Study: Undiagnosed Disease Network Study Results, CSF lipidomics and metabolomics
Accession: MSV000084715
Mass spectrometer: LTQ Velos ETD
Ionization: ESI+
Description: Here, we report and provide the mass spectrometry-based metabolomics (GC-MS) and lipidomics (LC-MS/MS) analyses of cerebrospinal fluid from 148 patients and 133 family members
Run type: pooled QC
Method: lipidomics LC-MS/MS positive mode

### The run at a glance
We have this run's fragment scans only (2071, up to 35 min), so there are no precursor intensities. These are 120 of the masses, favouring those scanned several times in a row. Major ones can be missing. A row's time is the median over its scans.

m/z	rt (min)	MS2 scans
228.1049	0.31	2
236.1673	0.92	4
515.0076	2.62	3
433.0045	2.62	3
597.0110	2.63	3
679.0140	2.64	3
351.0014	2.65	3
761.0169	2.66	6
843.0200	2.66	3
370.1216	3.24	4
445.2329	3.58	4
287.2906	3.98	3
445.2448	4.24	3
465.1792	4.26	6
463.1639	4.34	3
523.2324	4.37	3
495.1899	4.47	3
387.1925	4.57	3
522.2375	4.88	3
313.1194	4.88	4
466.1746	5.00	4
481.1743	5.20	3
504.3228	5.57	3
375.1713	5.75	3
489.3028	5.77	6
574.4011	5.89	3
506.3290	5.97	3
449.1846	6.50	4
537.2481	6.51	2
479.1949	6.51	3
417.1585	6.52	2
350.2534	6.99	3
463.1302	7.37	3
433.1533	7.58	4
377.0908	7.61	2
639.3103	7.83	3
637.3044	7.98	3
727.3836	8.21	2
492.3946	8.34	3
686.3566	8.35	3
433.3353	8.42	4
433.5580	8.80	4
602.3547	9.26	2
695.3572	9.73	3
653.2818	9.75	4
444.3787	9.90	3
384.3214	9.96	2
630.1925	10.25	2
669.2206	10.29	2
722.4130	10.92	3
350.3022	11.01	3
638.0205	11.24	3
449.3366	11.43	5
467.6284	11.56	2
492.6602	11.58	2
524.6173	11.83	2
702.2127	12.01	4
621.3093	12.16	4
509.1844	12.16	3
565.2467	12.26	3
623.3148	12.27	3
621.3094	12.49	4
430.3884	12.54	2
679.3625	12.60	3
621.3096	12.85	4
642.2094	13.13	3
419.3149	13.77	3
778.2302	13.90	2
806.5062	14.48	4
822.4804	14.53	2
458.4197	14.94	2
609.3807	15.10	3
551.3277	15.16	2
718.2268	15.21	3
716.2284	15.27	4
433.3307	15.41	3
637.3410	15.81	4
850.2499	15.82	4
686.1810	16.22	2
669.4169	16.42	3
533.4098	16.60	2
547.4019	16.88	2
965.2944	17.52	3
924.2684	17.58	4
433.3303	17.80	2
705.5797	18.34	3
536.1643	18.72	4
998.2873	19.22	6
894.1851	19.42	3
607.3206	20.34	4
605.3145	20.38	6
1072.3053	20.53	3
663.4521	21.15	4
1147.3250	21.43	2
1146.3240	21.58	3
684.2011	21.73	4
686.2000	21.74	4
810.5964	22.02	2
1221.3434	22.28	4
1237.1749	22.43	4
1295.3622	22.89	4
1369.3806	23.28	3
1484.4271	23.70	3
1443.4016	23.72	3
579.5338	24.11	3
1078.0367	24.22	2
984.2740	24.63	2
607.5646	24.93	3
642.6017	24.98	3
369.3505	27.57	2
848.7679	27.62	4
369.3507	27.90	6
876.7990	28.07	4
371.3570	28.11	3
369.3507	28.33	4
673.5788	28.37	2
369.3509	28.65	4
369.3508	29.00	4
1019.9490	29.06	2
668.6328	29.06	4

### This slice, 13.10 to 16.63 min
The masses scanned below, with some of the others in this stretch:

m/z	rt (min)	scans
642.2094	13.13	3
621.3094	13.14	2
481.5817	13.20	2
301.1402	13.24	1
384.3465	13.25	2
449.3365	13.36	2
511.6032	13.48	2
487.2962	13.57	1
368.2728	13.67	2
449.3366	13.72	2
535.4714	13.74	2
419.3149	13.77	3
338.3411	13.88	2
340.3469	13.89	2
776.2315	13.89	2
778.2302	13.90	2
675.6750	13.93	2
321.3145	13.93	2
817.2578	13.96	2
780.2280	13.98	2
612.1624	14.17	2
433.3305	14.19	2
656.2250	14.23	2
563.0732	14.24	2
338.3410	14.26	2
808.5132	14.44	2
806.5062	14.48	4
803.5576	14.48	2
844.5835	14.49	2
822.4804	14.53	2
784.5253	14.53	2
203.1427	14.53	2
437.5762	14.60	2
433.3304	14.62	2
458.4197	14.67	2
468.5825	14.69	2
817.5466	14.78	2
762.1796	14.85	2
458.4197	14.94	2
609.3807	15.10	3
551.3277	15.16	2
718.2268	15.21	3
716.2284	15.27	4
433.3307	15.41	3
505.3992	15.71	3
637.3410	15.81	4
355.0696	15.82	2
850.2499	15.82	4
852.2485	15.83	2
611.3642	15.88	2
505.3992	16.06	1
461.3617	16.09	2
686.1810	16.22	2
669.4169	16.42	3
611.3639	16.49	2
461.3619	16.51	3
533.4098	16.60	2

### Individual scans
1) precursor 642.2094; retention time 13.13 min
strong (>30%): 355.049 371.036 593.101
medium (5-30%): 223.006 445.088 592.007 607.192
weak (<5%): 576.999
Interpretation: Likely siloxane background ion. This scan alone may not settle the call. Estimated probability 0.93.

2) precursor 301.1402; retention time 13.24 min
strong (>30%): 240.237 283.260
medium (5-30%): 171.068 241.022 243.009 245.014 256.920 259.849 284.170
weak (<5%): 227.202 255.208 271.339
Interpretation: The ion is C16H22NaO4+. This ion alone may not settle the call.

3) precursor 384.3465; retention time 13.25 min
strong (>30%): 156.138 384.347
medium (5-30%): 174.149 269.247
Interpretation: C23H46NO3+; most likely C23H45NO3 as [M+H]+. No structure assigned. Estimated probability 0.90.
Peak assignments: 156.138 C9H18NO+ | 174.149 C9H20NO2+ | 269.247 C17H33O2+ | 384.347 C23H46NO3+ precursor

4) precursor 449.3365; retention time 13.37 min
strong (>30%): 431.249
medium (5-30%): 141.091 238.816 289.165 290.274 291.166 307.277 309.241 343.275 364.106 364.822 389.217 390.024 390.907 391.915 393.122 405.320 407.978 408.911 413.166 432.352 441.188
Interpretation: The ion is C26H45N2O4+. This scan alone may not settle the call. Some main peaks are unassigned, so the spectrum may be mixed.

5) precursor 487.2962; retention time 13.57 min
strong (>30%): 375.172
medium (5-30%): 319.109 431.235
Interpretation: Tentatively CC(C)(C)c1cc2c(c(C(C)(C)C)c1)OP(=O)(O)Oc1c(cc(C(C)(C)C)cc1C(C)(C)C)C2 (C29H43O4P, [M+H]+). Estimated probability 0.54. Likely class: Organic phosphoric acids and derivatives.
Peak assignments: 319.109 C17H20O4P+ | 375.172 C21H28O4P+ | 431.235 C25H36O4P+ (loss of C4H8)
Possible structures for C29H43O4P [M+H]+ (probability): CC(C)(C)c1cc2c(c(C(C)(C)C)c1)OP(=O)(O)Oc1c(cc(C(C)(C)C)cc1C(C)(C)C)C2, p=54% | CC(C)(C)c1ccc2c(C(C)(C)C)c1Cc1c(C(C)(C)C)ccc(c1C(C)(C)C)OP(=O)(O)O2, p=4% | COP1(=O)Oc2c(cc(C(C)(C)C)cc2C(C)(C)C)-c2cc(C(C)(C)C)cc(C(C)(C)C)c2O1, p=4% | CC(C)(C)c1cc2c(c(C(C)(C)C)c1)Cc1c(cc(C(C)(C)C)cc1C(C)(C)C)OP(=O)(O)O2, p=4% | something else, p=34%

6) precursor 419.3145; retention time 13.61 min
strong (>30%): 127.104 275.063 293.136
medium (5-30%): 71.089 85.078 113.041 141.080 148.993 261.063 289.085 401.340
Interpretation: Ion formula probably C26H43O4+. This scan alone may not settle the call. Some main peaks are unassigned, so the spectrum may be mixed.

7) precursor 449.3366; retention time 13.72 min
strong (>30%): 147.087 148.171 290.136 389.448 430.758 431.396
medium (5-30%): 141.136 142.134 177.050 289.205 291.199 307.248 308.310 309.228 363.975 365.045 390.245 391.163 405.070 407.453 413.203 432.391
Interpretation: Ion formula probably C26H45N2O4+. This scan alone may not settle the call. Some main peaks are unassigned, so the spectrum may be mixed.

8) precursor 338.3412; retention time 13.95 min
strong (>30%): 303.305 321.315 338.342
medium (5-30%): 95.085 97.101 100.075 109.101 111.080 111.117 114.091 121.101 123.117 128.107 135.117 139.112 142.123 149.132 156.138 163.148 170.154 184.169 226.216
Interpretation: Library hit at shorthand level: FA 22:1 amide | C22H43NO | [M+H]+. Double-bond position and branching are not determined. Class: fatty acid amide.
Peak assignments: 97.101 C7H13+ | 109.101 C8H13+ | 111.117 C8H15+ | 114.091 C6H12NO+ | 121.101 C9H13+ | 123.117 C9H15+ | 128.107 C7H14NO+ | 135.117 C10H15+ | 139.112 C9H15O+ | 142.123 C8H16NO+ | 149.132 C11H17+ | 156.138 C9H18NO+ | 163.148 C12H19+ | 170.154 C10H20NO+ | 184.169 C11H22NO+ | 226.216 C14H28NO+ | 303.305 C22H39+ (loss of H2O + NH3) | 321.315 C22H41O+ (loss of NH3) | 338.342 C22H44NO+ precursor

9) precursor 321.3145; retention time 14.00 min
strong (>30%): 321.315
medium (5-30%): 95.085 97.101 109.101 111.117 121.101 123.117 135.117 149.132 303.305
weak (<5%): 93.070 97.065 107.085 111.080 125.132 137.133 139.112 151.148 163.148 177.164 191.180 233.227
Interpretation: Appears at about the same time as scan 8, and together they fit one molecule, C22H43NO, as [M+H]+ there and [M+H-NH3]+ here. The ion is then C22H41O+.
Peak assignments: 93.070 C7H9+ | 95.085 C7H11+ | 97.065 C6H9O+ | 97.101 C7H13+ | 107.085 C8H11+ | 109.101 C8H13+ | 111.080 C7H11O+ | 111.117 C8H15+ | 121.101 C9H13+ | 123.117 C9H15+ | 125.132 C9H17+ | 135.117 C10H15+ | 137.133 C10H17+ | 139.112 C9H15O+ | 149.132 C11H17+ | 151.148 C11H19+ | 163.148 C12H19+ | 177.164 C13H21+ | 191.180 C14H23+ | 233.227 C17H29+ (loss of C5H12O) | 303.305 C22H39+ (loss of H2O) | 321.315 C22H41O+ precursor

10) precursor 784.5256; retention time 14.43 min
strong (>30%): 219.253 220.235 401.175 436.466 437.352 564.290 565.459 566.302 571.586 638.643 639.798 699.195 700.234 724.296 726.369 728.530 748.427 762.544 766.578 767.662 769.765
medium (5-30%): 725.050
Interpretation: Ion formula probably C48H70N3O6+. This ion alone may not settle the call.

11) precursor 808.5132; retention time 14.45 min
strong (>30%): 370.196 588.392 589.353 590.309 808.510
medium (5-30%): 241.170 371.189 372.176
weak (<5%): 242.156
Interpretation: Ion formula probably C48H69N3NaO6+. What was isolated is the M+2 isotope of that ion. Estimated probability 0.63.

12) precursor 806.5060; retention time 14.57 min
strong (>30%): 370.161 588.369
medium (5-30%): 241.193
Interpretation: C48H69N3NaO6+; most likely C48H69N3O6 as [M+Na]+. No structure assigned. Estimated probability 0.75. Likely class: Benzene and substituted derivatives. This scan alone may not settle the call.
Peak assignments: 370.161 C19H25NNaO5+ | 588.369 C37H50NO5+

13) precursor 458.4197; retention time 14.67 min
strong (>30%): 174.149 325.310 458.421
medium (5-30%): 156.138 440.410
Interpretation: C27H56NO4+; most likely C27H55NO4 as [M+H]+. No structure assigned. Estimated probability 0.94. Likely class: Fatty Acyls.
Peak assignments: 156.138 C9H18NO+ | 174.149 C9H20NO2+ | 325.310 C21H41O2+ | 440.410 C27H54NO3+ (loss of H2O) | 458.421 C27H56NO4+ precursor
Possible structures for C27H55NO4 [M+H]+ (probability): CCCCCCCCCCCCCCCCCC(=O)OC(C)CN(CC(C)O)CC(C)O (in silico), p=10% | something else, p=90%

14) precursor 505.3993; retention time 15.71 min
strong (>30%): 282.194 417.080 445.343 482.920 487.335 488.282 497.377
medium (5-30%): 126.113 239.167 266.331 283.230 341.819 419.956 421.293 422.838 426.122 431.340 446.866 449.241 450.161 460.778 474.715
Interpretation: Ion formula probably C30H53N2O4+. This scan alone may not settle the call. Some main peaks are unassigned, so the spectrum may be mixed.

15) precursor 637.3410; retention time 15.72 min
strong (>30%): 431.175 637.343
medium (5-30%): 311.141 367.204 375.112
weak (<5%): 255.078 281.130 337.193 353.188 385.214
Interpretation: Tentative formulas, best first: C34H55O7P2+ 0.67. The first would be C34H54O7P2 as [M+H]+. Under C34H55O7P2+: peaks explained: 431.175 C20H33O6P2+, 375.112 C16H25O6P2+, 367.204 C20H32O4P+, 353.188 C19H30O4P+, 337.193 C19H30O3P+, 311.141 C16H24O4P+, 281.130 C15H22O3P+, 255.078 C12H16O4P+. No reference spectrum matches.

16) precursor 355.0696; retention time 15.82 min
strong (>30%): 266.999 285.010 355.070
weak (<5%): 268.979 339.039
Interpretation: Likely siloxane background ion. Estimated probability 0.95.

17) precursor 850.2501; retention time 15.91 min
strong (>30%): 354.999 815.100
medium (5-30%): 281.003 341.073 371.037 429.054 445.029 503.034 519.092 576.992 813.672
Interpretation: Likely siloxane background ion. This scan alone may not settle the call. Estimated probability 0.93.

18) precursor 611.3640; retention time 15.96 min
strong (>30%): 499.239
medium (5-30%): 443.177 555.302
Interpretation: Ion formula probably C40H52O3P+. Estimated probability 0.66. Likely class: Benzene and substituted derivatives.
Peak assignments: 443.177 C28H28O3P+ | 499.239 C32H36O3P+ | 555.302 C36H44O3P+ (loss of C4H8)
Possible structures for C40H51O3P [M+H]+ (probability): CC(C)(C)c1ccc(OP(Oc2ccc(-c3ccccc3)cc2)Oc2ccc(C(C)(C)C)cc2C(C)(C)C)c(C(C)(C)C)c1 (in silico), p=10% | something else, p=90%

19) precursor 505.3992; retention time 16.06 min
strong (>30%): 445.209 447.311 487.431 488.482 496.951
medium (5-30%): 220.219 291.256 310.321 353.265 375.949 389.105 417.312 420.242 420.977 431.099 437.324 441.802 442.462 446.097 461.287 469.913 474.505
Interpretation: Ion formula probably C30H53N2O4+. This scan alone may not settle the call. Some main peaks are unassigned, so the spectrum may be mixed.

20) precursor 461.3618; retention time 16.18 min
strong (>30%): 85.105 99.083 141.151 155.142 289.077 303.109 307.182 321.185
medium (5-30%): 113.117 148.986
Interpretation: The ion is C29H49O4+. This scan alone may not settle the call. Some main peaks are unassigned, so the spectrum may be mixed.

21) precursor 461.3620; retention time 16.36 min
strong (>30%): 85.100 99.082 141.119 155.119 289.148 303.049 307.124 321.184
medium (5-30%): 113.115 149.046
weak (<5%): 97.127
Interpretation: The ion is C29H49O4+. This scan alone may not settle the call. Some main peaks are unassigned, so the spectrum may be mixed.

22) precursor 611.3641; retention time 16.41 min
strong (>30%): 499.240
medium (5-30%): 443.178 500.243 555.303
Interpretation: Ion formula probably C40H52O3P+. Estimated probability 0.66. Likely class: Benzene and substituted derivatives.
Peak assignments: 443.178 C28H28O3P+ | 499.240 C32H36O3P+ | 555.303 C36H44O3P+ (loss of C4H8)
Possible structures for C40H51O3P [M+H]+ (probability): CC(C)(C)c1ccc(OP(Oc2ccc(-c3ccccc3)cc2)Oc2ccc(C(C)(C)C)cc2C(C)(C)C)c(C(C)(C)C)c1 (in silico), p=10% | something else, p=90%

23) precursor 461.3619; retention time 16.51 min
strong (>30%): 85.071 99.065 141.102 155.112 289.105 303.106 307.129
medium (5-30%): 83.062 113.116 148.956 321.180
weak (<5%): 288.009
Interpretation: Ion formula probably C29H49O4+. This scan alone may not settle the call. Some main peaks are unassigned, so the spectrum may be mixed.

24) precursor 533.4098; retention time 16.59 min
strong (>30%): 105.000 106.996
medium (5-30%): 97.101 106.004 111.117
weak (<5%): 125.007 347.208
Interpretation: Low-mass fragments fit 111.117 C8H15+, 97.101 C7H13+. Formula: undetermined. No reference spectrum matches.

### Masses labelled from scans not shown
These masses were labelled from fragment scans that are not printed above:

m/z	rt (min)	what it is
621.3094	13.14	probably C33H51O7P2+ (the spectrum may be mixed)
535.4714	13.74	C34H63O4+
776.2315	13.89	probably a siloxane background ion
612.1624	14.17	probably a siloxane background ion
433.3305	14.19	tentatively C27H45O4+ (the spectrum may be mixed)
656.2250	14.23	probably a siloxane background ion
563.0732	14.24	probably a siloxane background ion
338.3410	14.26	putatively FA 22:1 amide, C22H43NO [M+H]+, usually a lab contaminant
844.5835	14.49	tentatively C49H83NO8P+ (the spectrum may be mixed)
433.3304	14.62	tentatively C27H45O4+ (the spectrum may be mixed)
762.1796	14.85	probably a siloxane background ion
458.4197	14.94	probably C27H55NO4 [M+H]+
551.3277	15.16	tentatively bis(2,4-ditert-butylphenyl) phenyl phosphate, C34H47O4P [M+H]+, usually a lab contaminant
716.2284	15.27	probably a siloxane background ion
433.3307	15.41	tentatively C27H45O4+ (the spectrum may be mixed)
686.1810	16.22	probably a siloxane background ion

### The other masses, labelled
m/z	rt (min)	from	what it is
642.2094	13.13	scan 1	probably a siloxane background ion
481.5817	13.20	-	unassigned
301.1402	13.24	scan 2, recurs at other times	probably C16H22NaO4+ (perhaps background, or a peak's tail)
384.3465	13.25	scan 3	probably C23H45NO3 [M+H]+
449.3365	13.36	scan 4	probably C26H45N2O4+ (the spectrum may be mixed)
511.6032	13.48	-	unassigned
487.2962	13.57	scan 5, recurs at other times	tentatively CC(C)(C)c1cc2c(c(C(C)(C)C)c1)OP(=O)(O)Oc1c(cc(C(C)(C)C)cc1C(C)(C)C)C2, C29H43O4P [M+H]+, usually a lab contaminant (perhaps background, or a peak's tail)
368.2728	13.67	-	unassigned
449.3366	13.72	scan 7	tentatively C26H45N2O4+ (the spectrum may be mixed)
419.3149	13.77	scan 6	tentatively C26H43O4+ (the spectrum may be mixed)
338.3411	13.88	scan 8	putatively FA 22:1 amide, C22H43NO [M+H]+, usually a lab contaminant
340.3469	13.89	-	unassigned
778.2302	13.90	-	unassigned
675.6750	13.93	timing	probably [2M+H]+ of the molecule that gives 338.3411 (putatively FA 22:1 amide), usually a lab contaminant
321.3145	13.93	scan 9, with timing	probably [M+H-NH3]+ of the molecule that gives 338.3411 (putatively FA 22:1 amide), usually a lab contaminant
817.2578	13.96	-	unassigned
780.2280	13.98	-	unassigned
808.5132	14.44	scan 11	perhaps an isotope peak of C48H69N3NaO6+
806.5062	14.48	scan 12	probably C48H69N3O6 [M+Na]+
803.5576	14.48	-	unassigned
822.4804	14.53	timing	probably [M+K]+ of the molecule that gives 806.5062 (C48H69N3O6)
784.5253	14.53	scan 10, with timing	probably [M+H]+ of the molecule that gives 806.5062 (C48H69N3O6)
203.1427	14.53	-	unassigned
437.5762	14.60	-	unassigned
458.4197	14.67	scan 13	probably C27H55NO4 [M+H]+
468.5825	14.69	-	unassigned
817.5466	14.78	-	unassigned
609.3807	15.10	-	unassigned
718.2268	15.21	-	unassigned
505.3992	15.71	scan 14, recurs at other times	tentatively C30H53N2O4+ (the spectrum may be mixed) (perhaps background, or a peak's tail)
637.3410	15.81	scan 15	unassigned
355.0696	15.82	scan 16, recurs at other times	probably a siloxane background ion (perhaps background, or a peak's tail)
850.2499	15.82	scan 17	probably a siloxane background ion
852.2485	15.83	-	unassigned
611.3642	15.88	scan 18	tentatively C40H52O3P+
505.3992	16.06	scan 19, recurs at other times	tentatively C30H53N2O4+ (the spectrum may be mixed) (perhaps background, or a peak's tail)
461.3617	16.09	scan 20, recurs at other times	probably C29H49O4+ (the spectrum may be mixed) (perhaps background, or a peak's tail)
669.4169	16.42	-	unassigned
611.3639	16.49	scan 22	tentatively C40H52O3P+
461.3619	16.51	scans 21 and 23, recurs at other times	probably C29H49O4+ (the spectrum may be mixed) (perhaps background, or a peak's tail)
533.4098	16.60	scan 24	unassigned

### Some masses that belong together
- At 13.88 min, 3 masses probably come from one molecule, putatively FA 22:1 amide (C22H43NO), usually a lab contaminant: 338.3411 [M+H]+, 675.6750 [2M+H]+ and 321.3145 [M+H-NH3]+.
- At 14.48 min, 3 masses probably come from one molecule, C48H69N3O6: 806.5062 [M+Na]+, 784.5253 [M+H]+ and 822.4804 [M+K]+.